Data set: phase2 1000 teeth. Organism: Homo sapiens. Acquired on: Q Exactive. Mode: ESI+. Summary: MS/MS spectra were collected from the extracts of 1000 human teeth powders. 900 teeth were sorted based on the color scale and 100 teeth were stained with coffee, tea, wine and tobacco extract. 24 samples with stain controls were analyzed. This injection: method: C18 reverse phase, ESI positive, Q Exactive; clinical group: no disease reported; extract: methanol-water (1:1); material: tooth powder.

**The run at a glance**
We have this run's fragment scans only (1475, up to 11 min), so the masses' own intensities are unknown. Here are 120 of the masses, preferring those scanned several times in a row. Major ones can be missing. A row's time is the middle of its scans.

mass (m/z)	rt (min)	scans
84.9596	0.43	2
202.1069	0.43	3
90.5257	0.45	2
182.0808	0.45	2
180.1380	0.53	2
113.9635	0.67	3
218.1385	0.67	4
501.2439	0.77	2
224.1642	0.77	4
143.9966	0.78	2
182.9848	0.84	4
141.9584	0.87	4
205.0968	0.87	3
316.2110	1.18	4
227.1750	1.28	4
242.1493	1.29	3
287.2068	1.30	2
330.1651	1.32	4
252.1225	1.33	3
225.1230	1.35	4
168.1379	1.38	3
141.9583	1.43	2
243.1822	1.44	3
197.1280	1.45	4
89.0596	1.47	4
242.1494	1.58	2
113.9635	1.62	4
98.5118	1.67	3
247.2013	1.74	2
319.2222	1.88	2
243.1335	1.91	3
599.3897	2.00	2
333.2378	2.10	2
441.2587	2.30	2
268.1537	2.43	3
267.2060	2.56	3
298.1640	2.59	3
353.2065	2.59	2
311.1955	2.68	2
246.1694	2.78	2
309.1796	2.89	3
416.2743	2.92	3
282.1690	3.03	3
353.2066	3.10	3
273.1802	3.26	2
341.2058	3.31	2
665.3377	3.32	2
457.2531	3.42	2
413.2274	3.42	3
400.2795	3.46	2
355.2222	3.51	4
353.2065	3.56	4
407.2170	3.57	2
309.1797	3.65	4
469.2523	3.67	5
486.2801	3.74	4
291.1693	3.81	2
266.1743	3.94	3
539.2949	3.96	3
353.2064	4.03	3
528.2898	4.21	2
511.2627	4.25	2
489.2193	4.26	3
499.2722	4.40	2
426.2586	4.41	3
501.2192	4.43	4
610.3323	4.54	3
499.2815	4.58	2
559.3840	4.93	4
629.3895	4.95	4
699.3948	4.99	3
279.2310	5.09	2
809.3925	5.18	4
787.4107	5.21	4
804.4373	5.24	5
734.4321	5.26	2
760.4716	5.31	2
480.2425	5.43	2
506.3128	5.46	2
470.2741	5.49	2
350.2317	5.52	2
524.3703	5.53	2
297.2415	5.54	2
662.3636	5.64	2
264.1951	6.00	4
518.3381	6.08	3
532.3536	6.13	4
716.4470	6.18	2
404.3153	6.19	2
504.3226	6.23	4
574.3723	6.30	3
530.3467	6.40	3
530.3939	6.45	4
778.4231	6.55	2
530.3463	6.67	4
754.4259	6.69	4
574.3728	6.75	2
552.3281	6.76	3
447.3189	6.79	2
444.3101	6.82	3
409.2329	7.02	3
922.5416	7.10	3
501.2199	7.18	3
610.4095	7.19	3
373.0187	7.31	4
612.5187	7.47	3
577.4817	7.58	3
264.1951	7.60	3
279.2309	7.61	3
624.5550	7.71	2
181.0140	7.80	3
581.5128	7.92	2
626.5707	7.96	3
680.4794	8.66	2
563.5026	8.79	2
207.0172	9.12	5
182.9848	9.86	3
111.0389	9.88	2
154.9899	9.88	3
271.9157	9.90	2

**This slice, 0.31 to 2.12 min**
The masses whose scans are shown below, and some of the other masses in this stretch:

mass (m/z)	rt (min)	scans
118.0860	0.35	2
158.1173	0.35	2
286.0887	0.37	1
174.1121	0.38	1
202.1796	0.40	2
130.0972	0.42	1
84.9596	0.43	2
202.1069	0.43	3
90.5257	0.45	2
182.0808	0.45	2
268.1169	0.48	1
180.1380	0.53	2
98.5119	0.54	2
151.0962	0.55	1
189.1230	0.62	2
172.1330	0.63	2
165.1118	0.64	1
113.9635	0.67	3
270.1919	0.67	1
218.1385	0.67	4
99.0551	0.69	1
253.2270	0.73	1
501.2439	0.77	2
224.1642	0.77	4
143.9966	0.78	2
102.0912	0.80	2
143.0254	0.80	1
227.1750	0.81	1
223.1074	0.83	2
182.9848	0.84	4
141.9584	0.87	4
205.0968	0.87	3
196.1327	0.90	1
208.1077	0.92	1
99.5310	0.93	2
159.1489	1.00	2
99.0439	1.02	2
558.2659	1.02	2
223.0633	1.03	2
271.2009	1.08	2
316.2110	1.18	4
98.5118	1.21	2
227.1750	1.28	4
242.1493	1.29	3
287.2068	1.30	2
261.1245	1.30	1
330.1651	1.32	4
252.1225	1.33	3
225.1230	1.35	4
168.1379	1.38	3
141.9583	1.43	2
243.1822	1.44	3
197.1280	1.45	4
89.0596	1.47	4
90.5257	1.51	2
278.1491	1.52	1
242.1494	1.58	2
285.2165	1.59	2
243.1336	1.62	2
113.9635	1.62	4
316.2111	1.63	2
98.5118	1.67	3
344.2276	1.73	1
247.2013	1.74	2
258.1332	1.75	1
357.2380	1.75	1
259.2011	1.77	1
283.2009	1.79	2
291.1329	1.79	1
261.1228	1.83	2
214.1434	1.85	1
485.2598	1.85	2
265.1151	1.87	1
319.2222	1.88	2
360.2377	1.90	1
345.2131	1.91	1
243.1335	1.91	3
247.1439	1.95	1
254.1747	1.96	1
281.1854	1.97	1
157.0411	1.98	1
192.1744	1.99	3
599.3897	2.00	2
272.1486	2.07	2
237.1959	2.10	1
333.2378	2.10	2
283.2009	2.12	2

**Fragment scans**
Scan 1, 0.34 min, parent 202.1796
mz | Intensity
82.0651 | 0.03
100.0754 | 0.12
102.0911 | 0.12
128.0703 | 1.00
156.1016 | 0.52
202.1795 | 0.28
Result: Tentative composition C11H24NO2+. Some main peaks are unassigned, so the spectrum may be mixed.

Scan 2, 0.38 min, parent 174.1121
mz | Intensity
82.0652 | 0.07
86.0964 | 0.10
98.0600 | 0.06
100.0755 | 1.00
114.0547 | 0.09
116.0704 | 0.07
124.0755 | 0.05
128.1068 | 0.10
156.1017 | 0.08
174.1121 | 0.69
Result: Likely formula C8H15NO3 ([M+H]+, ion C8H16NO3+). Estimated probability 0.92.
Candidates for C8H15NO3 [M+H]+, with the chance of each:
CC(=O)CC(C)NC(C)C(=O)O: 27%
other: 73%
Peaks:
174.1121 C8H16NO3+ (precursor)
156.1017 C8H14NO2+ loss of H2O
128.1068 C7H14NO+ loss of CH2O2
124.0755 C7H10NO+
116.0704 C5H10NO2+ loss of C3H6O
114.0547 C5H8NO2+ loss of C3H8O
100.0755 C5H10NO+ loss of C3H6O2
98.0600 C5H8NO+ loss of C3H8O2
86.0964 C5H12N+ loss of C3H4O3
82.0652 C5H8N+ loss of C3H8O3

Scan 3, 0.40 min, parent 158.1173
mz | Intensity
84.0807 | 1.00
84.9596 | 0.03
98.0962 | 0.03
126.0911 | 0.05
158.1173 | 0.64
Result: Composition C8H16NO2+; not identified further. Estimated probability 1.00.
Peaks:
158.1173 C8H16NO2+ (precursor)
126.0911 C7H12NO+ loss of CH4O
84.0807 C5H10N+ loss of C3H6O2

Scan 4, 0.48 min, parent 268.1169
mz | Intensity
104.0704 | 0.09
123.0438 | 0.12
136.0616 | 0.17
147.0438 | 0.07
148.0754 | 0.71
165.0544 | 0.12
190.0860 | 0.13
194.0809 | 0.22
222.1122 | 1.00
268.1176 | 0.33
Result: Likely formula C13H17NO5 ([M+H]+, ion C13H18NO5+). Estimated probability 0.96. Class: Carboxylic acids and derivatives.
Candidates for C13H17NO5 [M+H]+, with the chance of each:
2-[(2-ethoxyacetyl)amino]-3-(4-hydroxyphenyl)propanoic acid, CCOCC(=O)NC(Cc1ccc(O)cc1)C(=O)O: 18%
CCOC(=O)CNC(Cc1ccc(O)cc1)C(=O)O (in silico): 3%
other: 79%
Peaks:
268.1176 C13H18NO5+ (precursor)
222.1122 C12H16NO3+ loss of CH2O2
194.0809 C10H12NO3+ loss of C3H6O2
190.0860 C11H12NO2+ loss of C2H6O3
165.0544 C9H9O3+
148.0754 C9H10NO+
147.0438 C9H7O2+
123.0438 C7H7O2+
104.0704 C4H10NO2+

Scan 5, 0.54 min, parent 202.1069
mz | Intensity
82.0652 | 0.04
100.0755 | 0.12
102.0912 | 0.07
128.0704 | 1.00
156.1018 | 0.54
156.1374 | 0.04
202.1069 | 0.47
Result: Composition C9H16NO4+; not identified further. Estimated probability 1.00. Class: Carboxylic acids and derivatives.
Peaks:
202.1069 C9H16NO4+ (precursor)
156.1018 C8H14NO2+ loss of CH2O2
128.0704 C6H10NO2+ loss of C3H6O2
102.0912 C5H12NO+
100.0755 C5H10NO+

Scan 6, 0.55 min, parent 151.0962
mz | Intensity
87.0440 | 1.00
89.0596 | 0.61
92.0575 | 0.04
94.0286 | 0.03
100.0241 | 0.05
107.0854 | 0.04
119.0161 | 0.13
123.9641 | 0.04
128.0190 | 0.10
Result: Composition C6H15O4+; not identified further. Estimated probability 1.00. Class: Organooxygen compounds.
Peaks:
89.0596 C4H9O2+ loss of C2H6O2
87.0440 C4H7O2+

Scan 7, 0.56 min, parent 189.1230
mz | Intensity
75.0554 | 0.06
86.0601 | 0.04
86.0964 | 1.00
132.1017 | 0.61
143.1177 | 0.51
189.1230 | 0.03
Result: Likely formula C8H16N2O3 ([M+H]+, ion C8H17N2O3+). Estimated probability 0.98. Class: Carboxylic acids and derivatives.
Candidates for C8H16N2O3 [M+H]+, with the chance of each:
Gly-Ile, CCC(C)C(NC(=O)CN)C(=O)O: 16%
Gly-Leu, CC(C)CC(NC(=O)CN)C(=O)O: 12%
other: 72%
Peaks:
189.1230 C8H17N2O3+ (precursor)
143.1177 C7H15N2O+ loss of CH2O2
132.1017 C6H14NO2+ loss of C2H3NO
86.0964 C5H12N+
86.0601 C4H8NO+
75.0554 C2H7N2O+

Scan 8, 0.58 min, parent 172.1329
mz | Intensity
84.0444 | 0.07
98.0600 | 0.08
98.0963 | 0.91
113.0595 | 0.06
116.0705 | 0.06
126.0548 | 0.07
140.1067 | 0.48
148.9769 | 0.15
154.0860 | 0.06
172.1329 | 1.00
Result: Composition C9H18NO2+; not identified further. May be an in-source fragment. Estimated probability 0.99.
Peaks:
172.1329 C9H18NO2+ (precursor)
140.1067 C8H14NO+ loss of CH4O
116.0705 C5H10NO2+ loss of C4H8
113.0595 C6H9O2+ loss of C3H9N
98.0963 C6H12N+ loss of C3H6O2
98.0600 C5H8NO+ loss of C4H10O
84.0444 C4H6NO+ loss of C5H12O

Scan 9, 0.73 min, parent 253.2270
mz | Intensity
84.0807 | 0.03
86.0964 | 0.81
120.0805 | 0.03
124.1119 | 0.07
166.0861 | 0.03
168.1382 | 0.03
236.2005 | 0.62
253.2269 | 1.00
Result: Composition C15H29N2O+; not identified further. Estimated probability 0.93.
Peaks:
253.2269 C15H29N2O+ (precursor)
236.2005 C15H26NO+ loss of NH3
124.1119 C8H14N+
86.0964 C5H12N+

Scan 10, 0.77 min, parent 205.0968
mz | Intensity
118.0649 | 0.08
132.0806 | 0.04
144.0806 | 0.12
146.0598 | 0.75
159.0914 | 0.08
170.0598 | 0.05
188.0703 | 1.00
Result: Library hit: Tryptophan; C11H12N2O2; [M+H]+; NC(Cc1c[nH]c2ccccc12)C(=O)O. The spectrum does not separate it from O=C(O)CNCc1c[nH]c2ccccc12. Belongs to Organoheterocyclic compounds > Indoles and derivatives.
Peaks:
188.0703 C11H10NO2+ loss of NH3
170.0598 C11H8NO+ loss of H2O + NH3
159.0914 C10H11N2+ loss of CH2O2
146.0598 C9H8NO+ loss of C2H5NO
144.0806 C10H10N+ loss of CH3NO2
132.0806 C9H10N+ loss of C2H3NO2
118.0649 C8H8N+ loss of C3H5NO2

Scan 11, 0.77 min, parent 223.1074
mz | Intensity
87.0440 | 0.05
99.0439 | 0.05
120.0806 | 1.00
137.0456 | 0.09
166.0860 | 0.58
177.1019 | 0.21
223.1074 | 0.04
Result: C11H14N2O3, seen as [M+H]+. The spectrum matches Glycyl-L-phenylalanine, NCC(=O)NC(Cc1ccccc1)C(=O)O (MSI level 2). Belongs to Carboxylic acids and derivatives.
Peaks:
223.1074 C11H15N2O3+ (precursor)
177.1019 C10H13N2O+ loss of CH2O2
166.0860 C9H12NO2+ loss of C2H3NO
120.0806 C8H10N+ phenylalanine immonium

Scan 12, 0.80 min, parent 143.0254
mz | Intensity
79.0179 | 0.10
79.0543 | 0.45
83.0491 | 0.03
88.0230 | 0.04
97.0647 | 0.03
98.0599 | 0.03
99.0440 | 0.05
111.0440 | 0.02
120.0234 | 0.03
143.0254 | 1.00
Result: Tentative composition C7H8ClO+. Estimated probability 0.87.
Peaks:
143.0254 C7H8ClO+ (precursor)
83.0491 C5H7O+ loss of C2HCl
79.0543 C6H7+ loss of CHClO
79.0179 C5H3O+ loss of C2H5Cl

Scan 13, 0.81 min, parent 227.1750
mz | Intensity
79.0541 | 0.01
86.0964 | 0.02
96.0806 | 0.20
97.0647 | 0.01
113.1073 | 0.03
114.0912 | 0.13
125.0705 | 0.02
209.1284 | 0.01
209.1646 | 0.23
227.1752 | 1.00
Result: Composition C12H23N2O2+; not identified further. Estimated probability 0.99.
Peaks:
227.1752 C12H23N2O2+ (precursor)
209.1646 C12H21N2O+ loss of H2O
125.0705 C6H9N2O+
114.0912 C6H12NO+
113.1073 C6H13N2+
97.0647 C6H9O+
96.0806 C6H10N+
86.0964 C5H12N+
79.0541 C6H7+

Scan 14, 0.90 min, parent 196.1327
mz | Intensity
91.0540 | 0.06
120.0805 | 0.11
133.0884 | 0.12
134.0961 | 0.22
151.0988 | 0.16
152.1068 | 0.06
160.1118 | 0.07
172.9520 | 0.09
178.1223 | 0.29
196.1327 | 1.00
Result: Level 2: 2,2'-[(4-Methylphenyl)imino]diethanol | C11H17NO2 | [M+H]+ | Cc1ccc(N(CCO)CCO)cc1.
Peaks:
196.1327 C11H18NO2+ (precursor)
178.1223 C11H16NO+ loss of H2O
160.1118 C11H14N+ loss of 2 H2O
152.1068 C9H14NO+ loss of C2H4O
151.0988 C9H13NO+•
134.0961 C9H12N+ loss of C2H6O2
120.0805 C8H10N+ loss of C3H8O2
91.0540 C7H7+

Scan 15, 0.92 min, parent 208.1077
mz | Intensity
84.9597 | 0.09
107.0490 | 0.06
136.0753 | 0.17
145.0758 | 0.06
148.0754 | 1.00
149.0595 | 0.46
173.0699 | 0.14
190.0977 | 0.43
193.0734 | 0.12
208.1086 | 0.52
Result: Likely formula C10H13N3O2 ([M+H]+, ion C10H14N3O2+). Estimated probability 0.79.
Peaks:
208.1086 C10H14N3O2+ (precursor)
190.0977 C10H12N3O+ loss of H2O
173.0699 C10H9N2O+ loss of H2O + NH3
149.0595 C9H9O2+ loss of CH5N3
148.0754 C9H10NO+ loss of CH4N2O
145.0758 C9H9N2+ loss of CH5NO2
136.0753 C8H10NO+ loss of C2H4N2O
107.0490 C7H7O+

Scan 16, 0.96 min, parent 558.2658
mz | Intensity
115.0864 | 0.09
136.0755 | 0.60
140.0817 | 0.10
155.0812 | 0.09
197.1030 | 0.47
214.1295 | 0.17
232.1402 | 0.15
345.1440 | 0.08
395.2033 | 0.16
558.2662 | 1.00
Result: Likely formula C26H35N7O7 ([M+H]+, ion C26H36N7O7+). Estimated probability 1.00. Class: Polypeptides.
Candidates for C26H35N7O7 [M+H]+, with the chance of each:
N=C(N)NCCCC(NC(=O)CN)C(=O)NC(Cc1ccc(O)cc1)C(=O)NC(Cc1ccc(O)cc1)C(=O)O (in silico): 13%
other: 87%
Peaks:
558.2662 C26H36N7O7+ (precursor)
395.2033 C17H27N6O5+
345.1440 C18H21N2O5+
232.1402 C8H18N5O3+
214.1295 C8H16N5O2+
197.1030 C8H13N4O2+
155.0812 C7H11N2O2+
140.0817 C6H10N3O+
136.0755 C8H10NO+
115.0864 C5H11N2O+

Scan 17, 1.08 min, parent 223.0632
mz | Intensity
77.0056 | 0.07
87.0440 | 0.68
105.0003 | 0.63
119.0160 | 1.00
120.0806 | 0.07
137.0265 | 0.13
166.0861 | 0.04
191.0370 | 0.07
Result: [M+H]+ of C8H14O5S; best candidate, uncertain: methyl 3-(3-methoxy-3-oxopropyl)sulfinylpropanoate, COC(=O)CCS(=O)CCC(=O)OC. Estimated probability 0.52.
Candidates for C8H14O5S [M+H]+, with the chance of each:
methyl 3-(3-methoxy-3-oxopropyl)sulfinylpropanoate, COC(=O)CCS(=O)CCC(=O)OC: 52%
other: 48%
Peaks:
191.0370 C7H11O4S+ loss of CH4O
137.0265 C4H9O3S+ loss of C4H6O2
119.0160 C4H7O2S+
105.0003 C3H5O2S+
87.0440 C4H7O2+
77.0056 C2H5OS+

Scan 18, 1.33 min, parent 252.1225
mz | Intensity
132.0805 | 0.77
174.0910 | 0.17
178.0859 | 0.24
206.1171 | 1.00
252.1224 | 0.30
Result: Likely formula C13H17NO4 ([M+H]+, ion C13H18NO4+). Estimated probability 0.98. Class: Carboxylic acids and derivatives.
Candidates for C13H17NO4 [M+H]+, with the chance of each:
2-[(2-ethoxy-2-oxoethyl)amino]-3-phenylpropanoic acid, CCOC(=O)CNC(Cc1ccccc1)C(=O)O: 19%
2-[(2-ethoxyacetyl)amino]-3-phenylpropanoic acid, CCOCC(=O)NC(Cc1ccccc1)C(=O)O: 13%
other: 68%
Peaks:
252.1224 C13H18NO4+ (precursor)
206.1171 C12H16NO2+ loss of CH2O2
178.0859 C10H12NO2+ loss of C3H6O2
174.0910 C11H12NO+ loss of C2H6O3
132.0805 C9H10N+

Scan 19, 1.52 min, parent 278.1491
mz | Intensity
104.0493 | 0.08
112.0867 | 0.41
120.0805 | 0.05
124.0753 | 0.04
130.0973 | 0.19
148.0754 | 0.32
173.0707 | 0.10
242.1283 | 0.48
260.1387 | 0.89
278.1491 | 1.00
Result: Likely formula C14H19N3O3 ([M+H]+, ion C14H20N3O3+). Estimated probability 0.79.
Peaks:
278.1491 C14H20N3O3+ (precursor)
260.1387 C14H18N3O2+ loss of H2O
242.1283 C14H16N3O+ loss of 2 H2O
173.0707 C10H9N2O+
148.0754 C9H10NO+
130.0973 C5H12N3O+
124.0753 C7H10NO+
120.0805 C8H10N+
112.0867 C5H10N3+
104.0493 C7H6N+

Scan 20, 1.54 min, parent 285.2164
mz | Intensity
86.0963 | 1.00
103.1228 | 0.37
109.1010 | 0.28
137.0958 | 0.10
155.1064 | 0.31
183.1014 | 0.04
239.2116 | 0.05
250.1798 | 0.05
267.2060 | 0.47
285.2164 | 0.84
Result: Likely formula C15H28N2O3 ([M+H]+, ion C15H29N2O3+). Estimated probability 0.86. Class: Carboxylic acids and derivatives.
Peaks:
285.2164 C15H29N2O3+ (precursor)
267.2060 C15H27N2O2+ loss of H2O
250.1798 C15H24NO2+ loss of H2O + NH3
239.2116 C14H27N2O+ loss of CH2O2
155.1064 C9H15O2+
137.0958 C9H13O+
109.1010 C8H13+
103.1228 C5H15N2+
86.0963 C5H12N+

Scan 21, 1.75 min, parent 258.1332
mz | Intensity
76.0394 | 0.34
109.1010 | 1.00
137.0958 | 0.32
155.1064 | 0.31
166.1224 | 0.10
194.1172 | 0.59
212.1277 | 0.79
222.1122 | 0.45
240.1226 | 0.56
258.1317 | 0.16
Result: Likely formula C12H19NO5 ([M+H]+, ion C12H20NO5+). Estimated probability 0.99. Class: Carboxylic acids and derivatives.
Peaks:
258.1317 C12H20NO5+ (precursor)
240.1226 C12H18NO4+ loss of H2O
222.1122 C12H16NO3+ loss of 2 H2O
212.1277 C11H18NO3+ loss of CH2O2
194.1172 C11H16NO2+ loss of CH2O2 + H2O
166.1224 C10H16NO+ loss of C2H4O4
155.1064 C9H15O2+
137.0958 C9H13O+
109.1010 C8H13+
76.0394 C2H6NO2+

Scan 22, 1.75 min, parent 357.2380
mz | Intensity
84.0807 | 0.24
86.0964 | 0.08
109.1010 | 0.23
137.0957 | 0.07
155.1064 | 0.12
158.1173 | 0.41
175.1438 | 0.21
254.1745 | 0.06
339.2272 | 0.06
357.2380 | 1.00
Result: Likely formula C18H32N2O5 ([M+H]+, ion C18H33N2O5+). Estimated probability 0.88. Class: Carboxylic acids and derivatives.
Peaks:
357.2380 C18H33N2O5+ (precursor)
339.2272 C18H31N2O4+ loss of H2O
254.1745 C14H24NO3+
175.1438 C8H19N2O2+
158.1173 C8H16NO2+
155.1064 C9H15O2+
137.0957 C9H13O+
109.1010 C8H13+
86.0964 C5H12N+
84.0807 C5H10N+

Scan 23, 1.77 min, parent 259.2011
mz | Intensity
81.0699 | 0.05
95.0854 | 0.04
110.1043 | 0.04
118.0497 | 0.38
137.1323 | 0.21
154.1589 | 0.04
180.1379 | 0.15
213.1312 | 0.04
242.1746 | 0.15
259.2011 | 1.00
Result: Precursor ion composition C13H27N2O3+; no structure assigned.
Peaks:
259.2011 C13H27N2O3+ (precursor)
242.1746 C13H24NO3+ loss of NH3
180.1379 C11H18NO+
154.1589 C10H20N+
137.1323 C10H17+
118.0497 C4H8NO3+
95.0854 C7H11+
81.0699 C6H9+

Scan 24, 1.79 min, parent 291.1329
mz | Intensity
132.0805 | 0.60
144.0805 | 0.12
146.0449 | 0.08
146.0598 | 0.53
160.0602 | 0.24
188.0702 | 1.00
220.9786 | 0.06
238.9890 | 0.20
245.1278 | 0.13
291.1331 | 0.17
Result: Likely formula C15H18N2O4 ([M+H]+, ion C15H19N2O4+). Estimated probability 0.97.
Candidates for C15H18N2O4 [M+H]+, with the chance of each:
CC(CC(=O)O)NC(Cc1c[nH]c2ccccc12)C(=O)O: 18%
COC(=O)C(C)NC(Cc1c[nH]c2ccccc12)C(=O)O (in silico): 9%
other: 73%
Peaks:
291.1331 C15H19N2O4+ (precursor)
245.1278 C14H17N2O2+ loss of CH2O2
188.0702 C11H10NO2+
160.0602 C6H10NO4+
146.0598 C9H8NO+
146.0449 C5H8NO4+
144.0805 C10H10N+
132.0805 C9H10N+

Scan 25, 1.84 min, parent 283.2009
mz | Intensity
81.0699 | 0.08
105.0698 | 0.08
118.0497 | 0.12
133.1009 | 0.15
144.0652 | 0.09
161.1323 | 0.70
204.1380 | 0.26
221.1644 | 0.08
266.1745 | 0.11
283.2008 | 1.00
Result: Likely formula C15H26N2O3 ([M+H]+, ion C15H27N2O3+). Estimated probability 0.80.
Peaks:
283.2008 C15H27N2O3+ (precursor)
266.1745 C15H24NO3+ loss of NH3
221.1644 C13H21N2O+ loss of C2H6O2
204.1380 C13H18NO+
161.1323 C12H17+
144.0652 C6H10NO3+
133.1009 C10H13+
118.0497 C4H8NO3+
105.0698 C8H9+
81.0699 C6H9+

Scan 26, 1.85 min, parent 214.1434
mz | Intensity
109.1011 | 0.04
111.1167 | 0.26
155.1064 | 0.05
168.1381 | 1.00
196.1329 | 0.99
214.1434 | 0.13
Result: Likely formula C11H19NO3 ([M+H]+, ion C11H20NO3+). Estimated probability 0.96.
Candidates for C11H19NO3 [M+H]+, with the chance of each:
CNC(=O)C1CCC(C)(C(=O)O)C1(C)C: 10%
CNC(=O)C1(C)CCC(C(=O)O)C1(C)C: 4%
other: 86%
Peaks:
214.1434 C11H20NO3+ (precursor)
196.1329 C11H18NO2+ loss of H2O
168.1381 C10H18NO+ loss of CH2O2
155.1064 C9H15O2+ loss of C2H5NO
111.1167 C8H15+
109.1011 C8H13+

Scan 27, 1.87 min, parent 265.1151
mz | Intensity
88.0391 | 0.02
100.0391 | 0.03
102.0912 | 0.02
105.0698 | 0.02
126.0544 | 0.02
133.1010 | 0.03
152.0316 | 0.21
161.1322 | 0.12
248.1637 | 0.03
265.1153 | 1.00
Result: Composition C11H18N2NaO4+; not identified further. This ion alone may not settle the call. Estimated probability 0.90.
Peaks:
265.1153 C11H18N2NaO4+ (precursor)
152.0316 C5H7NNaO3+
133.1010 C10H13+
126.0544 C6H8NO2+
105.0698 C8H9+
102.0912 C5H12NO+
100.0391 C4H6NO2+
88.0391 C3H6NO2+

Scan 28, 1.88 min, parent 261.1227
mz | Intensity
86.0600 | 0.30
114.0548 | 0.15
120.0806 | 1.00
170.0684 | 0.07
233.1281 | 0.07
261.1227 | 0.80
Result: Formula C14H16N2O3, ion [M+H]+. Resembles cyclo(Phe-4-Hyp) (O=C1NC(Cc2ccccc2)C(=O)N2CC(O)CC12) but not peak for peak; possibly an isomer. Could also be cyclo(-L-Phe-D-6-Hyp) (O=C1C(Cc2ccccc2)NC(=O)C2(O)CCCN12).
Peaks:
261.1227 C14H17N2O3+ (precursor)
233.1281 C13H17N2O2+ loss of CO
120.0806 C8H10N+
114.0548 C5H8NO2+

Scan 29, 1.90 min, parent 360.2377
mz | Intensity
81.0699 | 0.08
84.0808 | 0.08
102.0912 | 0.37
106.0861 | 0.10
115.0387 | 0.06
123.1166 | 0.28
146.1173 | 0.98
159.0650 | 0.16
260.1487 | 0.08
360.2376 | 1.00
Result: Likely formula C18H33NO6 ([M+H]+, ion C18H34NO6+). Estimated probability 0.99.
Candidates for C18H33NO6 [M+H]+, with the chance of each:
COC(=O)CCC(=O)OC1CC(C)(C)N(OCC(C)(C)O)C(C)(C)C1: 4%
CC(C)(O)CON1C(C)(C)CC(OC(=O)CCCC(=O)O)CC1(C)C: 3%
CC1(C)CC(O)CC(C)(C)N1CCOCCOC(=O)CCCC(=O)O (in silico): 3%
other: 90%
Peaks:
360.2376 C18H34NO6+ (precursor)
260.1487 C12H22NO5+
159.0650 C7H11O4+
146.1173 C7H16NO2+
123.1166 C9H15+
115.0387 C5H7O3+
106.0861 C4H12NO2+
102.0912 C5H12NO+
84.0808 C5H10N+
81.0699 C6H9+

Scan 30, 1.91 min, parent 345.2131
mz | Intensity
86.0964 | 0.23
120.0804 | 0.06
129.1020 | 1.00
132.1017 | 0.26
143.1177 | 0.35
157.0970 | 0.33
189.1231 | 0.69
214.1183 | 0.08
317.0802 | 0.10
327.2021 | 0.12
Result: Likely formula C15H28N4O5 ([M+H]+, ion C15H29N4O5+). Estimated probability 1.00. Class: Polypeptides.
Peaks:
327.2021 C15H27N4O4+ loss of H2O
214.1183 C9H16N3O3+
189.1231 C8H17N2O3+
157.0970 C7H13N2O2+
143.1177 C7H15N2O+
132.1017 C6H14NO2+
129.1020 C6H13N2O+
120.0804 C8H10N+
86.0964 C5H12N+

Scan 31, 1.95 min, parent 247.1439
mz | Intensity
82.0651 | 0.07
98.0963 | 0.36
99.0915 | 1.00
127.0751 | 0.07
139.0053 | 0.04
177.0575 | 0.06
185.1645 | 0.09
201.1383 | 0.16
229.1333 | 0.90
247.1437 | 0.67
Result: Composition C14H19N2O2+; not identified further. Estimated probability 0.91.
Peaks:
247.1437 C14H19N2O2+ (precursor)
229.1333 C14H17N2O+ loss of H2O
201.1383 C13H17N2+ loss of CH2O2
127.0751 C7H11O2+
99.0915 C5H11N2+
98.0963 C6H12N+
82.0651 C5H8N+

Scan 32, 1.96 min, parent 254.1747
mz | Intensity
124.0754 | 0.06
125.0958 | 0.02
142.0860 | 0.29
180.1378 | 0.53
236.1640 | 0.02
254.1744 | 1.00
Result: Likely formula C14H23NO3 ([M+H]+, ion C14H24NO3+). Estimated probability 0.94.
Candidates for C14H23NO3 [M+H]+, with the chance of each:
CCOC(=O)CN=C1CC2CC(C1(C)O)C2(C)C: 46%
other: 54%
Peaks:
254.1744 C14H24NO3+ (precursor)
236.1640 C14H22NO2+ loss of H2O
180.1378 C11H18NO+ loss of C3H6O2
142.0860 C7H12NO2+
124.0754 C7H10NO+

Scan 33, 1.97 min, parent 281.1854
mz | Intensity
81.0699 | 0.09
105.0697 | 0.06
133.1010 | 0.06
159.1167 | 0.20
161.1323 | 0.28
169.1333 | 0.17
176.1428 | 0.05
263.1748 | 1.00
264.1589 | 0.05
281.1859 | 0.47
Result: Composition C15H25N2O3+; not identified further. Estimated probability 0.95.
Peaks:
281.1859 C15H25N2O3+ (precursor)
264.1589 C15H22NO3+ loss of NH3
263.1748 C15H23N2O2+ loss of H2O
176.1428 C12H18N+
169.1333 C9H17N2O+
161.1323 C12H17+
159.1167 C12H15+
133.1010 C10H13+
105.0697 C8H9+
81.0699 C6H9+

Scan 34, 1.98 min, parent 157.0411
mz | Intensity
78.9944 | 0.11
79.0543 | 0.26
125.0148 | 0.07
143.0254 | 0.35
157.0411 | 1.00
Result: Likely formula C8H9ClO ([M+H]+, ion C8H10ClO+). Estimated probability 0.89.
Candidates for C8H9ClO [M+H]+, with the chance of each:
4-chloro-1-methoxy-2-methylbenzene, COc1ccc(Cl)cc1C: 15%
4-chloro-2,6-dimethylphenol, Cc1cc(Cl)cc(C)c1O: 4%
other: 81%
Peaks:
157.0411 C8H10ClO+ (precursor)
143.0254 C7H8ClO+ loss of CH2
125.0148 C7H6Cl+ loss of CH4O
79.0543 C6H7+ loss of C2H3ClO
78.9944 C2H4ClO+ loss of C6H6

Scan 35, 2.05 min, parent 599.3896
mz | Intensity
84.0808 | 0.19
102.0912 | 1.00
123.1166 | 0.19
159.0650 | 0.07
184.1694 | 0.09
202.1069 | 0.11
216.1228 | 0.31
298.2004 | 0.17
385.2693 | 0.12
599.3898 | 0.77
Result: Formula candidates: C31H55N2O9+ 0.20. Low-mass fragments fit 123.1166 C9H15+, 102.0912 C5H12NO+, 84.0808 C5H10N+. Often a marker: 84.0808 (lysine or pipecolate immonium); isomers are possible.

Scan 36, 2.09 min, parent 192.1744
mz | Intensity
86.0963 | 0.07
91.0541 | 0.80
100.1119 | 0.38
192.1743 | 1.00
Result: Tentatively Benzyl-triethylammonium, CC[N+](CC)(CC)Cc1ccccc1 or a related isomer (C13H22N, [M]+). Estimated probability 0.68. Class: Benzene and substituted derivatives.
Candidates for C13H22N [M]+, with the chance of each:
Benzyl-triethylammonium, CC[N+](CC)(CC)Cc1ccccc1: 23%
other: 77%
Peaks:
192.1743 C13H22N+ (precursor)
100.1119 C6H14N+ loss of C7H8
91.0541 C7H7+
86.0963 C5H12N+

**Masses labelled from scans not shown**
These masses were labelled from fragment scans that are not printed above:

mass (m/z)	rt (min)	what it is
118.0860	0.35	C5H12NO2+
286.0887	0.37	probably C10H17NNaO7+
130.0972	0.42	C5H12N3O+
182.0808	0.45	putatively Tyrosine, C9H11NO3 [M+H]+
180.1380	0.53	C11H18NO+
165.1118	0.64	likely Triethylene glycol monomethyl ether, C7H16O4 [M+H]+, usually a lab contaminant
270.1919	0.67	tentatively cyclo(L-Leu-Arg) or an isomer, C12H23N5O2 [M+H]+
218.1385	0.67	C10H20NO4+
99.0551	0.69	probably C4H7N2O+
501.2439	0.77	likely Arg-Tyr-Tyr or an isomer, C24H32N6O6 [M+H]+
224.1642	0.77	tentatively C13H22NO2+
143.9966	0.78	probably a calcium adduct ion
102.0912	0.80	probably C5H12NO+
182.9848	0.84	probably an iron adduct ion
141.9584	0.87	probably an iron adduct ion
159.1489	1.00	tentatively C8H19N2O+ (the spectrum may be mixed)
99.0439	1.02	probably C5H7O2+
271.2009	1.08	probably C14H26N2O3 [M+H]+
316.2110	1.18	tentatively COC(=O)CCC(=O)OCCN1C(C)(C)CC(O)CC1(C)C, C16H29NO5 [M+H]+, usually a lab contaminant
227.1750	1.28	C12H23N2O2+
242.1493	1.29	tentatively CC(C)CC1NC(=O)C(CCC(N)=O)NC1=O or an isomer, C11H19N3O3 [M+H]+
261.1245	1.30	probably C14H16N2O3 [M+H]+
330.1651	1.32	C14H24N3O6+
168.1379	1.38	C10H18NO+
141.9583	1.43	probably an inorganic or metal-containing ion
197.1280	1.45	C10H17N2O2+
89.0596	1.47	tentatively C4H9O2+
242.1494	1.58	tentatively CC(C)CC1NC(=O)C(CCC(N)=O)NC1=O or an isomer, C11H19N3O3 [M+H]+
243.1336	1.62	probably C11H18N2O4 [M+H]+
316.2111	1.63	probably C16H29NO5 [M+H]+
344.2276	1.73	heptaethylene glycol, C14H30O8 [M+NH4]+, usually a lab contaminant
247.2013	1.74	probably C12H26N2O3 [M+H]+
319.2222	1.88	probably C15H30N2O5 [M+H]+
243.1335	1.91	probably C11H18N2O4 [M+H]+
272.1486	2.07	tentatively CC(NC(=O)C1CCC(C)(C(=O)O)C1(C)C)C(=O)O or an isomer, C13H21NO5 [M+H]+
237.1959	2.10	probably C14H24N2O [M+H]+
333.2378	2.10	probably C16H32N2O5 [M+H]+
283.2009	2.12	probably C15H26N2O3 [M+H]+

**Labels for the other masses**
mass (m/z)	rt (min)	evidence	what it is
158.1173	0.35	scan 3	C8H16NO2+
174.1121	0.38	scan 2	probably C8H15NO3 [M+H]+
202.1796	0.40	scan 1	tentatively C11H24NO2+ (the spectrum may be mixed)
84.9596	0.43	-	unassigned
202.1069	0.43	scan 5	C9H16NO4+
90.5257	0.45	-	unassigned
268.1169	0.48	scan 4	probably C13H17NO5 [M+H]+
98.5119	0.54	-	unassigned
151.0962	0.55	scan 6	C6H15O4+
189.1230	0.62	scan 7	probably C8H16N2O3 [M+H]+
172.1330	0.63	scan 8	C9H18NO2+
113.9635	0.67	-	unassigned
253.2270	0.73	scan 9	C15H29N2O+
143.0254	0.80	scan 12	tentatively C7H8ClO+
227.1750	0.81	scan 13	C12H23N2O2+
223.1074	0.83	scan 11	putatively Glycyl-L-phenylalanine, C11H14N2O3 [M+H]+
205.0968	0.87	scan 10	putatively Tryptophan or an isomer, C11H12N2O2 [M+H]+
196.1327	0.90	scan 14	putatively 2,2'-[(4-Methylphenyl)imino]diethanol, C11H17NO2 [M+H]+, usually a lab contaminant
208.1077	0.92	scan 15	probably C10H13N3O2 [M+H]+
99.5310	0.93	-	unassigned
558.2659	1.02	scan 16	probably C26H35N7O7 [M+H]+
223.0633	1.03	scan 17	tentatively methyl 3-(3-methoxy-3-oxopropyl)sulfinylpropanoate, C8H14O5S [M+H]+
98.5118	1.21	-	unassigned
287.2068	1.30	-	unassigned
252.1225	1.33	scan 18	probably C13H17NO4 [M+H]+
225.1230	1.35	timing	probably [M+H-NH3]+ of the molecule that gives 242.1493 (tentatively CC(C)CC1NC(=O)C(CCC(N)=O)NC1=O or an isomer)
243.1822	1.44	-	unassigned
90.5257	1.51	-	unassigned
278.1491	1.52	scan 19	probably C14H19N3O3 [M+H]+
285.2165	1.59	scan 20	probably C15H28N2O3 [M+H]+
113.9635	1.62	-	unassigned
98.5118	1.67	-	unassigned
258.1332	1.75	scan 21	probably C12H19NO5 [M+H]+
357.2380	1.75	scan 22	probably C18H32N2O5 [M+H]+
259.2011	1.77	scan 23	C13H27N2O3+
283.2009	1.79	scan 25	probably C15H26N2O3 [M+H]+
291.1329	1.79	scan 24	probably C15H18N2O4 [M+H]+
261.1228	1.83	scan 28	tentatively cyclo(Phe-4-Hyp) or an isomer, C14H16N2O3 [M+H]+
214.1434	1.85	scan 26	probably C11H19NO3 [M+H]+
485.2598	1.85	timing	probably [2M+H]+ of the molecule that gives 243.1335 (C11H18N2O4)
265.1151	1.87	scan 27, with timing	probably [M+Na]+ of the molecule that gives 243.1335 (C11H18N2O4)
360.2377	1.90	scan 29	probably C18H33NO6 [M+H]+
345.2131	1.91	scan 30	probably C15H28N4O5 [M+H]+
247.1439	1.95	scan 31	C14H19N2O2+
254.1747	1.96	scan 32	probably C14H23NO3 [M+H]+
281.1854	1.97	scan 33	C15H25N2O3+
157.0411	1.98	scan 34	probably C8H9ClO [M+H]+
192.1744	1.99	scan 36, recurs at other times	tentatively Benzyl-triethylammonium or an isomer, C13H22N [M]+, usually a lab contaminant (perhaps background, or a peak's tail)
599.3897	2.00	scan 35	unassigned

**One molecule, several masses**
- At 1.29 min, 2 masses probably come from one molecule, tentatively CC(C)CC1NC(=O)C(CCC(N)=O)NC1=O or an isomer (C11H19N3O3): 242.1493 [M+H]+ and 225.1230 [M+H-NH3]+.
- At 1.91 min, 3 masses probably come from one molecule, C11H18N2O4: 243.1335 [M+H]+, 265.1151 [M+Na]+ and 485.2598 [2M+H]+.